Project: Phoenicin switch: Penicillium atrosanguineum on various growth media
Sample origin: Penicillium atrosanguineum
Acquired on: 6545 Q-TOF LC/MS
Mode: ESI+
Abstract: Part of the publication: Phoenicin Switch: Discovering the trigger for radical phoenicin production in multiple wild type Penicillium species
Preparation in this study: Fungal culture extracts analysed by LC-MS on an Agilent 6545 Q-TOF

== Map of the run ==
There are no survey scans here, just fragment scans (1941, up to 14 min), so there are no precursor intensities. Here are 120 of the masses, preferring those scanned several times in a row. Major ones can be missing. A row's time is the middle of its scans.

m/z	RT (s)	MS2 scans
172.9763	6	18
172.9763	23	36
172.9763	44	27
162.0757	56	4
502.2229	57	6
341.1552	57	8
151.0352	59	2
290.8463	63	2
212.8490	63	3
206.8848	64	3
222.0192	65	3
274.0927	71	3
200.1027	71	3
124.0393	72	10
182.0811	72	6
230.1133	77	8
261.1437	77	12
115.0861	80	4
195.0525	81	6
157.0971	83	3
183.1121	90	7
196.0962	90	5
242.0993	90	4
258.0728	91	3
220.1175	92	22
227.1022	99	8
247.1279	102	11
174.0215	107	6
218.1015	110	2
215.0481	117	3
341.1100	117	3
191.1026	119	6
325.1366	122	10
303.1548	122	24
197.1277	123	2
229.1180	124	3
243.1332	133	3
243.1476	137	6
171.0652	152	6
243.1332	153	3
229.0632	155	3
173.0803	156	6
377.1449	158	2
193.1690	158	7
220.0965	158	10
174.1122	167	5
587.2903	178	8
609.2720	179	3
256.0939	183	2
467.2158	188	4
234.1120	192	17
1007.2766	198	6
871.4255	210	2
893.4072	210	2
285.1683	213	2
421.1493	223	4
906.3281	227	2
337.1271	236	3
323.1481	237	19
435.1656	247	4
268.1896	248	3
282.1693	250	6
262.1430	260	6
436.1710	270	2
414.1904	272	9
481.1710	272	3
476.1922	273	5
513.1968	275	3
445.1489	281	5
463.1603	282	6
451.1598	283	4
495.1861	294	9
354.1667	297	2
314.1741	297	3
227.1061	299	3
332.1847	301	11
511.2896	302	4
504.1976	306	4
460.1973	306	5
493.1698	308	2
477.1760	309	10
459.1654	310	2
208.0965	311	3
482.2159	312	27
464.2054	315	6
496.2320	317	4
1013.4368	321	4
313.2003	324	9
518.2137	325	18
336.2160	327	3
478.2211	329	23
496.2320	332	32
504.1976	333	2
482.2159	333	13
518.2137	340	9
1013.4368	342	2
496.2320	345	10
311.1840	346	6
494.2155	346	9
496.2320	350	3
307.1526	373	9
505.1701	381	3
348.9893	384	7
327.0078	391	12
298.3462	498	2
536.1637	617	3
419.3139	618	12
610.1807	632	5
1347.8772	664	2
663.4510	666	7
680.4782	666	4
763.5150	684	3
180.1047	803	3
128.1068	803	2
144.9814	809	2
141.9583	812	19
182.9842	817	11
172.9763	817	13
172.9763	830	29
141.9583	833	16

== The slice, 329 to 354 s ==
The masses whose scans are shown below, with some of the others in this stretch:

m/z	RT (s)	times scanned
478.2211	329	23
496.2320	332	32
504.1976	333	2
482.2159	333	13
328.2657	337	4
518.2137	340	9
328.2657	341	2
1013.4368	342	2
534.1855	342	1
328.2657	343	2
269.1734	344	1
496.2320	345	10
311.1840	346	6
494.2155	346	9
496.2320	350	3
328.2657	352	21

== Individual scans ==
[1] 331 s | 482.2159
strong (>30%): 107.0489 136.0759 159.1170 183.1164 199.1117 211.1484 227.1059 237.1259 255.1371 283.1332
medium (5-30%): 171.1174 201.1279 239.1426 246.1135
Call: C27H32NO7+; most likely C27H31NO7 as [M+H]+. No structure assigned. (p = 0.85)

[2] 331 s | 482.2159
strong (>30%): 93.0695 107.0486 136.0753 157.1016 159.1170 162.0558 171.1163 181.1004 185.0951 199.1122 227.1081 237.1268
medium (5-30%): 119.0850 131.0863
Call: Ion formula C27H32NO7+; adduct and structure open. (p = 0.95)

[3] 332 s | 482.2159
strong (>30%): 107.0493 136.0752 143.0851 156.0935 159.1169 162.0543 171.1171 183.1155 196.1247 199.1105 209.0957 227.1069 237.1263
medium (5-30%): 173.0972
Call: Ion formula C27H32NO7+; adduct and structure open. (p = 0.95)

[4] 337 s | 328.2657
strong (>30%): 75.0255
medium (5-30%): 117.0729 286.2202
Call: Precursor loses C3H6 to 286.2202. Candidate ion formulas, none certain: C19H38NOS+ 0.33. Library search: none.

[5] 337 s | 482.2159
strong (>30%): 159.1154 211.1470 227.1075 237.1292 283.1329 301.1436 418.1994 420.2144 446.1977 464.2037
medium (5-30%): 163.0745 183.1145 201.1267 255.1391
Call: Precursor loses H2O to 464.2037, CH2O2 + H2O to 418.1994. Peaks explained: 446.1977 C27H28NO5+, 418.1994 C26H28NO4+, 283.1329 C18H19O3+. C27H32NO7+; most likely C27H31NO7 as [M+H]+. No structure assigned. (p = 0.86).
Structure candidates for C27H31NO7 [M+H]+, most likely first:
  CC(C=CC(=O)C(C)C(=O)NC(Cc1ccc(O)cc1)C(=O)O)=CC=CC(C)=CC(C)=CC(=O)O (in silico): 10%
  something else: 90%

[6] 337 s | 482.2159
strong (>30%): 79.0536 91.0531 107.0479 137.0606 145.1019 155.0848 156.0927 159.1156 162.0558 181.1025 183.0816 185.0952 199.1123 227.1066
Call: C27H32NO7+; most likely C27H31NO7 as [M+H]+. No structure assigned. A better scan would help confirm this. (p = 0.83)

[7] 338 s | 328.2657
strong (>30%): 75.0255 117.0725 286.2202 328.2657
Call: Precursor loses C3H6 to 286.2202. Candidate ion formulas, none certain: C19H38NOS+ 0.32. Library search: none.

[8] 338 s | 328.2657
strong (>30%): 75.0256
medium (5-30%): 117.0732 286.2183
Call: Precursor loses C3H6 to 286.2183. Candidate ion formulas, none certain: C19H38NOS+ 0.28. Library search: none.

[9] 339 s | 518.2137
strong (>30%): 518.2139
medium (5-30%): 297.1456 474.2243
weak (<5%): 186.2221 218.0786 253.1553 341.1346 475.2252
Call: Precursor loses CO2 to 474.2243. C28H33NNaO7+; most likely C28H33NO7 as [M+Na]+. No structure assigned. (p = 0.72)

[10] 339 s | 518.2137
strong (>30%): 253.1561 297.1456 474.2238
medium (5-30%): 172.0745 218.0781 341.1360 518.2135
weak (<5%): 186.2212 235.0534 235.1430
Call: Precursor loses CO2 to 474.2238. Fragments: 474.2238 C27H33NNaO5+, 297.1456 C17H22NaO3+, 253.1561 C16H22NaO+, 172.0745 C11H10NO+. Best ion formula, uncertain: C28H33NNaO7+. (p = 0.62)

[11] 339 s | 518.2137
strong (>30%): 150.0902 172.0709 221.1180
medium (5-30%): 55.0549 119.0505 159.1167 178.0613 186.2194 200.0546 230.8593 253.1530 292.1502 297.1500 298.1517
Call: Best ion formula, uncertain: C28H33NNaO7+. A better scan would help confirm this. (p = 0.71)

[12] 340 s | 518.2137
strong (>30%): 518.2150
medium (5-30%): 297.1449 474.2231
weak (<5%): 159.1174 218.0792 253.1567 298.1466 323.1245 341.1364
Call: Precursor loses CO2 to 474.2231. C28H33NNaO7+; most likely C28H33NO7 as [M+Na]+. No structure assigned. (p = 0.72)

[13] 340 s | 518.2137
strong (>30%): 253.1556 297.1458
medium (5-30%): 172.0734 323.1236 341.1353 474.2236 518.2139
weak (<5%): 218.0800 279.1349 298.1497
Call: Precursor loses CO2 to 474.2236. Best ion formula, uncertain: C28H33NNaO7+. (p = 0.62)

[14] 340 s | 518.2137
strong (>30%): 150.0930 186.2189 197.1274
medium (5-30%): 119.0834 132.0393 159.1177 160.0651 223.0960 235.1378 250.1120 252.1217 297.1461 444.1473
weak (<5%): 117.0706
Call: Best ion formula, uncertain: C28H33NNaO7+. A better scan would help confirm this. Much of the strong signal is not assigned to this ion.

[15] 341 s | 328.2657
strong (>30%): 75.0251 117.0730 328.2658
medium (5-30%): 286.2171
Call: Candidate ion formulas, none certain: C19H38NOS+ 0.24. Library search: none.

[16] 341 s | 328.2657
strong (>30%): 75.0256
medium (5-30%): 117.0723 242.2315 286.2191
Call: Precursor loses C3H6 to 286.2191. Candidate ion formulas, none certain: C19H38NOS+ 0.28. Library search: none.

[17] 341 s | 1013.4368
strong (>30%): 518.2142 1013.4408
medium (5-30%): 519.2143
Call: Comes out with scan 9, and the two masses fit one molecule, C28H33NO7, as [M+Na]+ there and [2M+Na]+ here. That would make the ion C56H66N2NaO14+.

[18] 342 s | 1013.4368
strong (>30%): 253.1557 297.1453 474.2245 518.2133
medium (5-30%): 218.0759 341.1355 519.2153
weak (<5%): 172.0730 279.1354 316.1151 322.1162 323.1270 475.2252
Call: Elutes with scan 9, and together they fit one molecule, C28H33NO7, as [M+Na]+ there and [2M+Na]+ here. The ion is then C56H66N2NaO14+.

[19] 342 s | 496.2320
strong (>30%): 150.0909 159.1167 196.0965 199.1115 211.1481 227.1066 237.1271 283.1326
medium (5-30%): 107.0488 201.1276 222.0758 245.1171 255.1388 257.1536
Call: Elutes with scan 9, and the two masses fit one molecule, C28H33NO7, as [M+Na]+ there and [M+H]+ here. So this ion is probably C28H34NO7+.

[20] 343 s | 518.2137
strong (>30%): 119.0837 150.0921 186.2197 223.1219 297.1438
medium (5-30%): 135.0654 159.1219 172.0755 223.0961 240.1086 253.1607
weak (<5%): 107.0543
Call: Best ion formula, uncertain: C28H33NNaO7+. A better scan would help confirm this. (p = 0.71)

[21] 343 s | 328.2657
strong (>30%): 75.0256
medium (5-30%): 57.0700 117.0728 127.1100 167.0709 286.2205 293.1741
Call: Precursor loses C3H6 to 286.2205. By mass alone: 57.0700 C4H9+. Candidate ion formulas, none certain: C19H38NOS+ 0.21. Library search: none.

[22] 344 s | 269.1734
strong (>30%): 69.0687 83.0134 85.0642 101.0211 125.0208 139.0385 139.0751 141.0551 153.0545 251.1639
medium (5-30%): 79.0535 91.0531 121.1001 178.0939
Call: Ion formula C15H25O4+; adduct and structure open. (p = 0.99)

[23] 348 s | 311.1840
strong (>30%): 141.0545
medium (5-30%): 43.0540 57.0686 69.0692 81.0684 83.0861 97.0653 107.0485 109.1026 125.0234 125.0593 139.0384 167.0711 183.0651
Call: Fragments: 183.0651 C9H11O4+, 141.0545 C7H9O3+. C17H27O5+; most likely C17H26O5 as [M+H]+. No structure assigned. (p = 0.91).
Structure candidates for C17H26O5 [M+H]+, most likely first:
  CCCCCCCC(O)CC(=O)Cc1cc(OC)cc(=O)o1 (in silico): 7%
  CCCCCCCC(O)CC(=O)Cc1cc(O)c(C)c(=O)o1 (in silico): 5%
  CC(=CC(C)CCO)CCC(O)Cc1cc(O)c(C)c(=O)o1: 4%
  something else: 84%

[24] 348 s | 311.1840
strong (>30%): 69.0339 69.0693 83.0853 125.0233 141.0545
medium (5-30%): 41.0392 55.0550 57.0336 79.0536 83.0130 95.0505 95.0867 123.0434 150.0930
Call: C17H27O5+; most likely C17H26O5 as [M+H]+. No structure assigned. (p = 0.83)

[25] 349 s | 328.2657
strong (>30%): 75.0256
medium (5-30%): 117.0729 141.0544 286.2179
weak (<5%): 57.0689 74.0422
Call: Precursor loses C3H6 to 286.2179. Candidate ion formulas, none certain: C19H38NOS+ 0.26. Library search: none.

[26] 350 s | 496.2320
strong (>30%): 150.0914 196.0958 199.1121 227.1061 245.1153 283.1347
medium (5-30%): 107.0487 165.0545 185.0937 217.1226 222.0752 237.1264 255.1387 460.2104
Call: Precursor loses 2 H2O to 460.2104. Best ion formula, uncertain: C28H34NO7+. (p = 0.76)

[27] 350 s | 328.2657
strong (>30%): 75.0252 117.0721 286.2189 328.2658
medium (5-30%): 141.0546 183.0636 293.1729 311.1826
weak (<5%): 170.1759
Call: Precursor loses C3H6 to 286.2189. Candidate ion formulas, none certain: C19H38NOS+ 0.29. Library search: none.

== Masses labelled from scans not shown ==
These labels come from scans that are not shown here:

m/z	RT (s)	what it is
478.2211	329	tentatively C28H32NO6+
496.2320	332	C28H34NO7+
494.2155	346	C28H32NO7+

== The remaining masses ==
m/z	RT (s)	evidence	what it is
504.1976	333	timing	probably [M+Na]+ of the molecule that gives 482.2159 (C27H31NO7)
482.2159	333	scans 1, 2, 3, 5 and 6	probably C27H31NO7 [M+H]+
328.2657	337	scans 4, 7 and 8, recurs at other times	no label (perhaps background, or a peak's tail)
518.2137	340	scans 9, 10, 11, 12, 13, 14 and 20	probably C28H33NO7 [M+Na]+
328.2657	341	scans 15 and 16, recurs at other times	no label (perhaps background, or a peak's tail)
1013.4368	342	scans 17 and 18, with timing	probably [2M+Na]+ of the molecule that gives 518.2137 (C28H33NO7)
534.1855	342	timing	probably [M+K]+ of the molecule that gives 518.2137 (C28H33NO7)
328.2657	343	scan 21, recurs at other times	no label (perhaps background, or a peak's tail)
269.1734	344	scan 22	C15H25O4+
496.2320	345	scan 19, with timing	probably [M+H]+ of the molecule that gives 518.2137 (C28H33NO7)
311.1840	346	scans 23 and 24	probably C17H26O5 [M+H]+
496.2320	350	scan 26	tentatively C28H34NO7+
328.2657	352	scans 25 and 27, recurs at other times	no label (perhaps background, or a peak's tail)

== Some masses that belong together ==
- At 333 s, 2 masses probably come from one molecule, C27H31NO7: 482.2159 [M+H]+ and 504.1976 [M+Na]+.
- At 340 s, 4 masses probably come from one molecule, C28H33NO7: 518.2137 [M+Na]+, 496.2320 [M+H]+, 534.1855 [M+K]+ and 1013.4368 [2M+Na]+.